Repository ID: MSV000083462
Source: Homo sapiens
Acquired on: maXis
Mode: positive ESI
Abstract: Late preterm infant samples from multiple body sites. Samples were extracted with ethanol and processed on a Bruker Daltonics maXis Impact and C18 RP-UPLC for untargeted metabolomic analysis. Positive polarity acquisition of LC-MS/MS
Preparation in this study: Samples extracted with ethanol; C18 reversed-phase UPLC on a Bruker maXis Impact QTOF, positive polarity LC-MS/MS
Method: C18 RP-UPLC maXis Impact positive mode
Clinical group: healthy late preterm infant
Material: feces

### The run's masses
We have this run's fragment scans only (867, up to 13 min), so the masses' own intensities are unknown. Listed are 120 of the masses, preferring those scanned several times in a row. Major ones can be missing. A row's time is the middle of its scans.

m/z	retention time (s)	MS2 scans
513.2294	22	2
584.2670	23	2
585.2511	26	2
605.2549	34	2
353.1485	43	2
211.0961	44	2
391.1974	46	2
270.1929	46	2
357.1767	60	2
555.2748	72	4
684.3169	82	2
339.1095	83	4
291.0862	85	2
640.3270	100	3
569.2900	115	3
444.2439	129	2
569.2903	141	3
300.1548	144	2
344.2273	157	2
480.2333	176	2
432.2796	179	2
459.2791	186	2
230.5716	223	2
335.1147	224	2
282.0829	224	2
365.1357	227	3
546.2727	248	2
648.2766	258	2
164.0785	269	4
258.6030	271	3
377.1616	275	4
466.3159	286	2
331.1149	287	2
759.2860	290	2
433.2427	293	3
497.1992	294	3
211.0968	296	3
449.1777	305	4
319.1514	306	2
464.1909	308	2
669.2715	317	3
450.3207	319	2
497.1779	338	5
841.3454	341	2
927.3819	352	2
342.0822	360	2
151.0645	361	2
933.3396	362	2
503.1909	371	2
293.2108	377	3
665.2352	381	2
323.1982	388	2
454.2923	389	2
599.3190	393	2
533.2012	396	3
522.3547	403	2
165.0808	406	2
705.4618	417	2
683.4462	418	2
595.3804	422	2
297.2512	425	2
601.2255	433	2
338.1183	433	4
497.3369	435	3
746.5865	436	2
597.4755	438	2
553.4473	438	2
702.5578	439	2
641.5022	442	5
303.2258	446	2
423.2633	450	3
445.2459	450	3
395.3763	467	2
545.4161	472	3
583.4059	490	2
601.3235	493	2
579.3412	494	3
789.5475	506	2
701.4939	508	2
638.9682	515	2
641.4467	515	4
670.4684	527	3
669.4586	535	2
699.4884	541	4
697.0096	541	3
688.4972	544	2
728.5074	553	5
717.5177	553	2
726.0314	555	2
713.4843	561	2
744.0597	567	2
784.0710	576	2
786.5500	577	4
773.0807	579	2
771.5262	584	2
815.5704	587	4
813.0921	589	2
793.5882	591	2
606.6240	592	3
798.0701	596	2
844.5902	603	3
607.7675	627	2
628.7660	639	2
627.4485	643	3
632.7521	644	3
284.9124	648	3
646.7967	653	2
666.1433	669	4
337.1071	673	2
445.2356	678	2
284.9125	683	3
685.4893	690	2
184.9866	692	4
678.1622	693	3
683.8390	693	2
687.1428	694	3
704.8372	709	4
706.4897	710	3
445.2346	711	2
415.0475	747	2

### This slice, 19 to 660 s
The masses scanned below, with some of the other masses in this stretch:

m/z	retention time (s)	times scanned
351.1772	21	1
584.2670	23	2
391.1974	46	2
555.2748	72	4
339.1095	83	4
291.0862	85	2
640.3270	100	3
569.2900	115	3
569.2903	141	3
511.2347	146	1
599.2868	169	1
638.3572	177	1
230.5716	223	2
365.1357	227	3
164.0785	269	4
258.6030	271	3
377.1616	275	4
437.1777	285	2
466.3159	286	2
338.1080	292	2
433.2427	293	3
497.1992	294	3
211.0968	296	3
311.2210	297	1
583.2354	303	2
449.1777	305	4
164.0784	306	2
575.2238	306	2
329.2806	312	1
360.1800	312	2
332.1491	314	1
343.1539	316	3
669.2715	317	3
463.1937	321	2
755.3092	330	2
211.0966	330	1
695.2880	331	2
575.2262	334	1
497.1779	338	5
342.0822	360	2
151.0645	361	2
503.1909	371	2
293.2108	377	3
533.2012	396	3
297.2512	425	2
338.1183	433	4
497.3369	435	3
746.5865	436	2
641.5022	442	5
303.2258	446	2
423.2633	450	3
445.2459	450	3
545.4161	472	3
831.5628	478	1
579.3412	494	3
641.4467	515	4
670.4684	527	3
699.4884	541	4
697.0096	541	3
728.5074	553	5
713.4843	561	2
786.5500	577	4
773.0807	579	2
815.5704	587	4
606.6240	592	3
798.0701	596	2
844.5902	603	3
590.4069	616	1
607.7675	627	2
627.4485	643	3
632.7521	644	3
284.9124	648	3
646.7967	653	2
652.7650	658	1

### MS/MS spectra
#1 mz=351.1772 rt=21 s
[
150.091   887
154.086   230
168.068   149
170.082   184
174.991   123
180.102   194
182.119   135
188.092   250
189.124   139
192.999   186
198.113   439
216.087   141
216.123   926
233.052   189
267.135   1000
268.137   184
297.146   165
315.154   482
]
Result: C14H27N2O8+; most likely C14H26N2O8 as [M+H]+. No structure assigned. (p = 0.96).
Assigned peaks: 150.091: C9H12NO+; 154.086: C8H12NO2+; 168.068: C11H8N2+•; 180.102: C10H14NO2+; 188.092: C8H14NO4+; 189.124: C8H17N2O3+; 198.113: C10H16NO3+; 216.087: C9H14NO5+; 216.123: C10H18NO4+; 233.052: C8H11NO7+•; 315.154: C14H23N2O6+ (loss of 2 H2O)

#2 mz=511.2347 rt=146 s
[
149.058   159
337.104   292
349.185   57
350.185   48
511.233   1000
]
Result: Ion formula probably C20H40NaO13+. Another ion of the same compound would help confirm this.

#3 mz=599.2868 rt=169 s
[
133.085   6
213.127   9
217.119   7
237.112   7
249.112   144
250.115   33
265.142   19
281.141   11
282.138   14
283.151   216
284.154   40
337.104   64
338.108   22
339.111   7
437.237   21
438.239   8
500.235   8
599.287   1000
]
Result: C24H48NaO15+; most likely C24H48O15 as [M+Na]+. No structure assigned. Another ion of the same compound would help confirm this. (p = 0.77).
Assigned peaks: 213.127: C15H17O+; 249.112: C14H17O4+; 265.142: C15H21O4+; 283.151: C13H24NaO5+; 437.237: C20H37O10+; 599.287: C24H48NaO15+ (precursor)

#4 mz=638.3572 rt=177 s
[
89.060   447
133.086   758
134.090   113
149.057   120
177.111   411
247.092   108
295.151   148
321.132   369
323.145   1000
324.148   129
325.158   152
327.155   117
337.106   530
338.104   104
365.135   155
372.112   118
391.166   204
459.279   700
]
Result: Composition C26H56NO16+; not identified further. (p = 0.94). Class: Organooxygen compounds. A better scan would help confirm this.
Assigned peaks: 89.060: C4H9O2+; 133.086: C6H13O3+; 177.111: C8H17O4+; 321.132: C17H21O6+; 325.158: C24H21O+; 337.106: C20H17O5+; 459.279: C20H43O11+

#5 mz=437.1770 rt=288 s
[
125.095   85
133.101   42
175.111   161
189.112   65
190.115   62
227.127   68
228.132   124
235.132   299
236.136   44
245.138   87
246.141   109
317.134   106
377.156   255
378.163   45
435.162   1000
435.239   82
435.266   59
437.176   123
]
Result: C20H30NaO9+; most likely C20H30O9 as [M+Na]+. No structure assigned.

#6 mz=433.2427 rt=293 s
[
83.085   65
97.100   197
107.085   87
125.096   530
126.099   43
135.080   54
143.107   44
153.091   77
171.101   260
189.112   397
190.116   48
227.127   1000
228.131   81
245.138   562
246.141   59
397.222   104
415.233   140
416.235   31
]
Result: Probably not a sample metabolite as such: magnesium adduct ion, MgC18H39N3O5S+. (p = 0.54)

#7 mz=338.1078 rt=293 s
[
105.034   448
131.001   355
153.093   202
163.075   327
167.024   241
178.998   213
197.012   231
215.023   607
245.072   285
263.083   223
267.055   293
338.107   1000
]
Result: Ion formula probably C18H18NaO5+. The selected precursor is its M+1 isotope peak.

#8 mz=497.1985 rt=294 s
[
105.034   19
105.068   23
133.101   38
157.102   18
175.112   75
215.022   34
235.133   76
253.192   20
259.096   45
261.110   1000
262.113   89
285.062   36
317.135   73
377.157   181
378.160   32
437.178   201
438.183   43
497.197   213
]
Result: Ion formula probably C22H34NaO11+. A better scan would help confirm this. (p = 0.72).
Assigned peaks: 175.112: C12H15O+; 235.133: C14H19O3+; 259.096: C15H15O4+; 261.110: C13H18NaO4+; 317.135: C16H22NaO5+; 437.178: C20H30NaO9+ (loss of C2H4O2); 497.197: C22H34NaO11+ (precursor)

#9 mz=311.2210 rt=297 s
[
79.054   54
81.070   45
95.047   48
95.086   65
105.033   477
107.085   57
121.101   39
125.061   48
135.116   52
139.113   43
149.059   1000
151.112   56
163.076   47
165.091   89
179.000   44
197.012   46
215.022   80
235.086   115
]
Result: C18H31O4+; most likely C18H30O4 as [M+H]+. No structure assigned. (p = 0.75).
Assigned peaks: 79.054: C6H7+; 81.070: C6H9+; 95.086: C7H11+; 105.033: C7H5O+; 107.085: C8H11+; 135.116: C10H15+; 149.059: C9H9O2+; 151.112: C10H15O+; 165.091: C10H13O2+

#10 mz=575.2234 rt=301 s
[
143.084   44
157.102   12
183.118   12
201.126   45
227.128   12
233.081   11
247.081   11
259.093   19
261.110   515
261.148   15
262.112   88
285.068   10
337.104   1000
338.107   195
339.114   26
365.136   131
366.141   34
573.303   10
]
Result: Ion formula probably C31H36NaO9+. (p = 0.60).
Assigned peaks: 143.084: C11H11+; 201.126: C14H17O+; 261.110: C13H18NaO4+; 337.104: C18H18NaO5+

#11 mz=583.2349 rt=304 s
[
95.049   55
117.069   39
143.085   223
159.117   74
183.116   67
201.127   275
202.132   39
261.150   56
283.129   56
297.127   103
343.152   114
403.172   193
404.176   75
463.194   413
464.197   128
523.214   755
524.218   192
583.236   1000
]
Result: Ion formula probably C26H40NaO13+. (p = 0.58).
Assigned peaks: 95.049: C6H7O+; 117.069: C9H9+; 143.085: C11H11+; 159.117: C12H15+; 183.116: C14H15+; 201.127: C14H17O+; 283.129: C16H20NaO3+; 297.127: C22H17O+; 343.152: C18H24NaO5+; 403.172: C20H28NaO7+; 523.214: C24H36NaO11+ (loss of C2H4O2); 583.236: C26H40NaO13+ (precursor)

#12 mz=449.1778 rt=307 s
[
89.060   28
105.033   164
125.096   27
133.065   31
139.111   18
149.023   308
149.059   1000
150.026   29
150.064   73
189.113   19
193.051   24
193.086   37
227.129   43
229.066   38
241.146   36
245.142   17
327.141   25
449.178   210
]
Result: Ion formula probably C21H30NaO9+. A better scan would help confirm this. (p = 0.88).
Assigned peaks: 105.033: C7H5O+; 149.023: C8H5O3+; 149.059: C9H9O2+; 449.178: C21H30NaO9+ (precursor)

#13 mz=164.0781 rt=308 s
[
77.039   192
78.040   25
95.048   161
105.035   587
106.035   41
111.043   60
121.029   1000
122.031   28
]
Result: Composition C10H11O2+; not identified further. The selected precursor is its M+1 isotope peak. (p = 0.93)

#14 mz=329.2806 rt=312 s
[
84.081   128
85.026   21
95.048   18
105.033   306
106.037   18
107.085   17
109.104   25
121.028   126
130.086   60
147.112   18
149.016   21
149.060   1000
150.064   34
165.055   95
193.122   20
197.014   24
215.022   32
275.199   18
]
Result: C18H37N2O3+; most likely C18H36N2O3 as [M+H]+. No structure assigned. (p = 0.71). Class: Carboxylic acids and derivatives.
Assigned peaks: 84.081: C5H10N+; 105.033: C7H5O+; 121.028: C7H5O2+; 130.086: C6H12NO2+; 149.060: C9H9O2+
Structure candidates for C18H36N2O3 [M+H]+, most likely first: Lauroyl Lysine, CCCCCCCCCCCC(=O)NCCCCC(N)C(=O)O: 0.09; Lys-C12:0, CCCCCCCCCCCC(=O)NC(CCCCN)C(=O)O: 0.07; something else: 0.84

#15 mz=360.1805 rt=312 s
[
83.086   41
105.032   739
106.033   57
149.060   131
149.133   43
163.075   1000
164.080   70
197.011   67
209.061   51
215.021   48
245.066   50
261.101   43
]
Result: [M+NH4]+ of C20H22O5; best candidate, uncertain: Di(propylene glycol) dibenzoate, CC(COCC(C)OC(=O)c1ccccc1)OC(=O)c1ccccc1. (p = 0.61). Class: Benzene and substituted derivatives.
Assigned peaks: 83.086: C6H11+; 105.032: C7H5O+; 149.060: C9H9O2+; 163.075: C10H11O2+
Structure candidates for C20H22O5 [M+NH4]+, most likely first: Di(propylene glycol) dibenzoate, CC(COCC(C)OC(=O)c1ccccc1)OC(=O)c1ccccc1: 0.61; 2-(2-benzoyloxypropoxy)propyl benzoate, CC(COC(=O)c1ccccc1)OCC(C)OC(=O)c1ccccc1: 0.14; 2-(1-benzoyloxypropan-2-yloxy)propyl benzoate, CC(COC(=O)c1ccccc1)OC(C)COC(=O)c1ccccc1: 0.06; 3-(3-benzoyloxypropoxy)propyl benzoate, O=C(OCCCOCCCOC(=O)c1ccccc1)c1ccccc1: 0.04; something else: 0.15

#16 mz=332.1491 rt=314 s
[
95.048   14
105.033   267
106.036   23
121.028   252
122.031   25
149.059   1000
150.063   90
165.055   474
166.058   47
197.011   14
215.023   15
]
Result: [M+NH4]+ of C18H18O5, probably Diethylene glycol dibenzoate, O=C(OCCOCCOC(=O)c1ccccc1)c1ccccc1. (p = 0.85). Class: Benzene and substituted derivatives. A better scan would help confirm this.
Assigned peaks: 105.033: C7H5O+ benzoyl; 121.028: C7H5O2+ (piece *OC(=O)c1ccccc1); 149.059: C9H9O2+ (piece *CCOC(=O)c1ccccc1); 165.055: C9H9O3+ (piece *OCCOC(=O)c1ccccc1)
Structure candidates for C18H18O5 [M+NH4]+, most likely first: Diethylene glycol dibenzoate, O=C(OCCOCCOC(=O)c1ccccc1)c1ccccc1: 0.85; something else: 0.15

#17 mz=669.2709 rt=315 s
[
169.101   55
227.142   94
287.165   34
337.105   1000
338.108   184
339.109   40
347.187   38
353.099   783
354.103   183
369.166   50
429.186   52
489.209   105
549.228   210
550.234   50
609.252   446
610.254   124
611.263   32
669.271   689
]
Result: Ion formula probably C30H46NaO15+. (p = 0.69).
Assigned peaks: 169.101: C13H13+; 227.142: C16H19O+; 369.166: C20H26NaO5+; 429.186: C22H30NaO7+; 489.209: C24H34NaO9+; 549.228: C26H38NaO11+; 669.271: C30H46NaO15+ (precursor)

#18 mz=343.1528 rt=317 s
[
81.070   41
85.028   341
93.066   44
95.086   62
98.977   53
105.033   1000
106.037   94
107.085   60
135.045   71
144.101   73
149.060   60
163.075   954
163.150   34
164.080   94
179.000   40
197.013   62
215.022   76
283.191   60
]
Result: [M+H]+ of C20H22O5; a weak lead is Di(propylene glycol) dibenzoate, CC(COCC(C)OC(=O)c1ccccc1)OC(=O)c1ccccc1 or something close to it. A better scan would help confirm this. (p = 0.62).
Assigned peaks: 81.070: C6H9+; 85.028: C4H5O2+; 95.086: C7H11+; 105.033: C7H5O+; 107.085: C8H11+; 163.075: C10H11O2+
Structure candidates for C20H22O5 [M+H]+, most likely first: Di(propylene glycol) dibenzoate, CC(COCC(C)OC(=O)c1ccccc1)OC(=O)c1ccccc1: 0.40; 2-(2-benzoyloxypropoxy)propyl benzoate, CC(COC(=O)c1ccccc1)OCC(C)OC(=O)c1ccccc1: 0.09; 3-(3-benzoyloxypropoxy)propyl benzoate, O=C(OCCCOCCCOC(=O)c1ccccc1)c1ccccc1: 0.07; 3-(2-benzoyloxypropoxy)propyl benzoate, CC(COCCCOC(=O)c1ccccc1)OC(=O)c1ccccc1: 0.03; something else: 0.41

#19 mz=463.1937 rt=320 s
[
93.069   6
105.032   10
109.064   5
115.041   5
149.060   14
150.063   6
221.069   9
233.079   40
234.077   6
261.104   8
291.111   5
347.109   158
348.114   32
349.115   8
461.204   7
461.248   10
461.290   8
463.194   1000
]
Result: Ion formula probably C22H32NaO9+. A better scan would help confirm this. (p = 0.79).
Assigned peaks: 149.060: C9H9O2+; 347.109: C16H20NaO7+; 463.194: C22H32NaO9+ (precursor)

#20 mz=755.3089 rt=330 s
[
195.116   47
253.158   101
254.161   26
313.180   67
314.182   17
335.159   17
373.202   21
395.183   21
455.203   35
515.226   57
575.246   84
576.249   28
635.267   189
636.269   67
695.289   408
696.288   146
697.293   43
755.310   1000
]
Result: Ion formula probably C34H52NaO17+. (p = 0.67).
Assigned peaks: 195.116: C15H15+; 253.158: C18H21O+; 313.180: C20H25O3+; 373.202: C22H29O5+; 455.203: C24H32NaO7+; 515.226: C26H36NaO9+; 575.246: C28H40NaO11+; 755.310: C34H52NaO17+ (precursor)

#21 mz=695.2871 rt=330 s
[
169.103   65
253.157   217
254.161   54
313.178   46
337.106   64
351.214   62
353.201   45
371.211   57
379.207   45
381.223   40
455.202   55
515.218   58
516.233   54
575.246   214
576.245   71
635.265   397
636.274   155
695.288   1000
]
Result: C32H48NaO15+; most likely C32H48O15 as [M+Na]+. No structure assigned. (p = 0.79).
Assigned peaks: 253.157: C18H21O+; 337.106: C20H17O5+; 351.214: C18H32NaO5+; 379.207: C19H32NaO6+; 381.223: C19H34NaO6+; 455.202: C24H32NaO7+; 516.233: C26H37NaO9+•; 635.265: C30H44NaO13+ (loss of C2H4O2); 695.288: C32H48NaO15+ (precursor)

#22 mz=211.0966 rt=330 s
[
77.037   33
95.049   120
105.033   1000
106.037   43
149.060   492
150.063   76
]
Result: [M+H]+ of C11H14O4, probably 2-(2-Hydroxyethoxy)ethyl benzoate, O=C(OCCOCCO)c1ccccc1. (p = 0.75). Class: Benzene and substituted derivatives.
Assigned peaks: 95.049: C6H7O+; 105.033: C7H5O+ benzoyl; 149.060: C9H9O2+ (piece *CCOC(=O)c1ccccc1)
Structure candidates for C11H14O4 [M+H]+, most likely first: 2-(2-Hydroxyethoxy)ethyl benzoate, O=C(OCCOCCO)c1ccccc1: 0.75; something else: 0.25

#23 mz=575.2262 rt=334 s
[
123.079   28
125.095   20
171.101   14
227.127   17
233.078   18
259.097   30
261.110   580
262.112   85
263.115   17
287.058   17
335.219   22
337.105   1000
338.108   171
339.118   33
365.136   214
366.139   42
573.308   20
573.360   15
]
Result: Ion formula probably C31H36NaO9+. (p = 0.60).
Assigned peaks: 261.110: C13H18NaO4+

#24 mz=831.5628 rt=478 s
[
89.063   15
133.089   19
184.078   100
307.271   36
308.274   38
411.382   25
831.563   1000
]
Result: Ion formula probably C47H80N2O8P+.

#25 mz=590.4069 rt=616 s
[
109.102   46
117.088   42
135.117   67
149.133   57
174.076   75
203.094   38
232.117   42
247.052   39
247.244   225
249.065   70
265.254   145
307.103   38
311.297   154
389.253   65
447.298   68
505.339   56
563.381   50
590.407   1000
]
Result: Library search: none. No confident formula. By mass alone: 174.076 C7H12NO4+, 135.117 C10H15+, 109.102 C8H13+.

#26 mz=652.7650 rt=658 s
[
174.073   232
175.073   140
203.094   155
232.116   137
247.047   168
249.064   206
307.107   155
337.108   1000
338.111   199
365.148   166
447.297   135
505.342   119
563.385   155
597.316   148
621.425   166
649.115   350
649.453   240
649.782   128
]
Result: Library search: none. No confident formula.

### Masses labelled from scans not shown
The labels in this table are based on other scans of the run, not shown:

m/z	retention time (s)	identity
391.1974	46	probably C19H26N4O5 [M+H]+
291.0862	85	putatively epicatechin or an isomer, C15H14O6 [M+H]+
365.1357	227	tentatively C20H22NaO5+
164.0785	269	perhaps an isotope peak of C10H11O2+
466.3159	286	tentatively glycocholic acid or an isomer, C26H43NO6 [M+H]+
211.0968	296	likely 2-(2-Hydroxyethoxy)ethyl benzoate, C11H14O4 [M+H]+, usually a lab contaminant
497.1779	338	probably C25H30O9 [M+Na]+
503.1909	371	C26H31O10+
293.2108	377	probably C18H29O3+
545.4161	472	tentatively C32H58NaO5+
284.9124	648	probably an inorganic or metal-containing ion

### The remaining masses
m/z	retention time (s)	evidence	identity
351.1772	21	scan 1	probably C14H26N2O8 [M+H]+
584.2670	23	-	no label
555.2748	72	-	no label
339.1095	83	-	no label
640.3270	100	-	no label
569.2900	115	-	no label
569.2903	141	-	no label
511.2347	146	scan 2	tentatively C20H40NaO13+
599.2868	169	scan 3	probably C24H48O15 [M+Na]+
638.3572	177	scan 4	probably C26H56NO16+
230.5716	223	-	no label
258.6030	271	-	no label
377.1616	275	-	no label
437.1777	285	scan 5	probably C20H30O9 [M+Na]+
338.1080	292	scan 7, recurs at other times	perhaps an isotope peak of C18H18NaO5+ (perhaps background, or a peak's tail)
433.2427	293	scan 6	probably a magnesium adduct ion
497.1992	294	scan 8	tentatively C22H34NaO11+
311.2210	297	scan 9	probably C18H30O4 [M+H]+
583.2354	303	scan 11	tentatively C26H40NaO13+
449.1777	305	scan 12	tentatively C21H30NaO9+
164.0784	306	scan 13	perhaps an isotope peak of C10H11O2+
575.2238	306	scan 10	tentatively C31H36NaO9+
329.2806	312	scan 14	probably C18H36N2O3 [M+H]+
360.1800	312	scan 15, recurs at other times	tentatively Di(propylene glycol) dibenzoate, C20H22O5 [M+NH4]+, usually a lab contaminant (perhaps background, or a peak's tail)
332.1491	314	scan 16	likely Diethylene glycol dibenzoate, C18H18O5 [M+NH4]+, usually a lab contaminant
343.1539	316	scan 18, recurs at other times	tentatively Di(propylene glycol) dibenzoate or an isomer, C20H22O5 [M+H]+, usually a lab contaminant (perhaps background, or a peak's tail)
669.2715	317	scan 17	tentatively C30H46NaO15+
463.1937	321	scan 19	tentatively C22H32NaO9+
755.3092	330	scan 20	tentatively C34H52NaO17+
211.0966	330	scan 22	likely 2-(2-Hydroxyethoxy)ethyl benzoate, C11H14O4 [M+H]+, usually a lab contaminant
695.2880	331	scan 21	probably C32H48O15 [M+Na]+
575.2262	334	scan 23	tentatively C31H36NaO9+
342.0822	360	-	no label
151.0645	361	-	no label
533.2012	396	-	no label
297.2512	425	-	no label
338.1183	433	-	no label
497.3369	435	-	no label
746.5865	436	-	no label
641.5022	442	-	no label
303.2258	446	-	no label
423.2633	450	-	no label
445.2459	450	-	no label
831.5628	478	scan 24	tentatively C47H80N2O8P+
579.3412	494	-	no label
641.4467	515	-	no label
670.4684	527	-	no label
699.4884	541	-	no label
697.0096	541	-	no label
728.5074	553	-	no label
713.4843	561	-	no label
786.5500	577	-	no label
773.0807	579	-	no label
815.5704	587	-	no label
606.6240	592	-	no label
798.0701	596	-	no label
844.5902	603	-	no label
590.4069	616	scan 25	no label
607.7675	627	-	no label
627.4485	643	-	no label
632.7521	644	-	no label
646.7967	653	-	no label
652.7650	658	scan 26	no label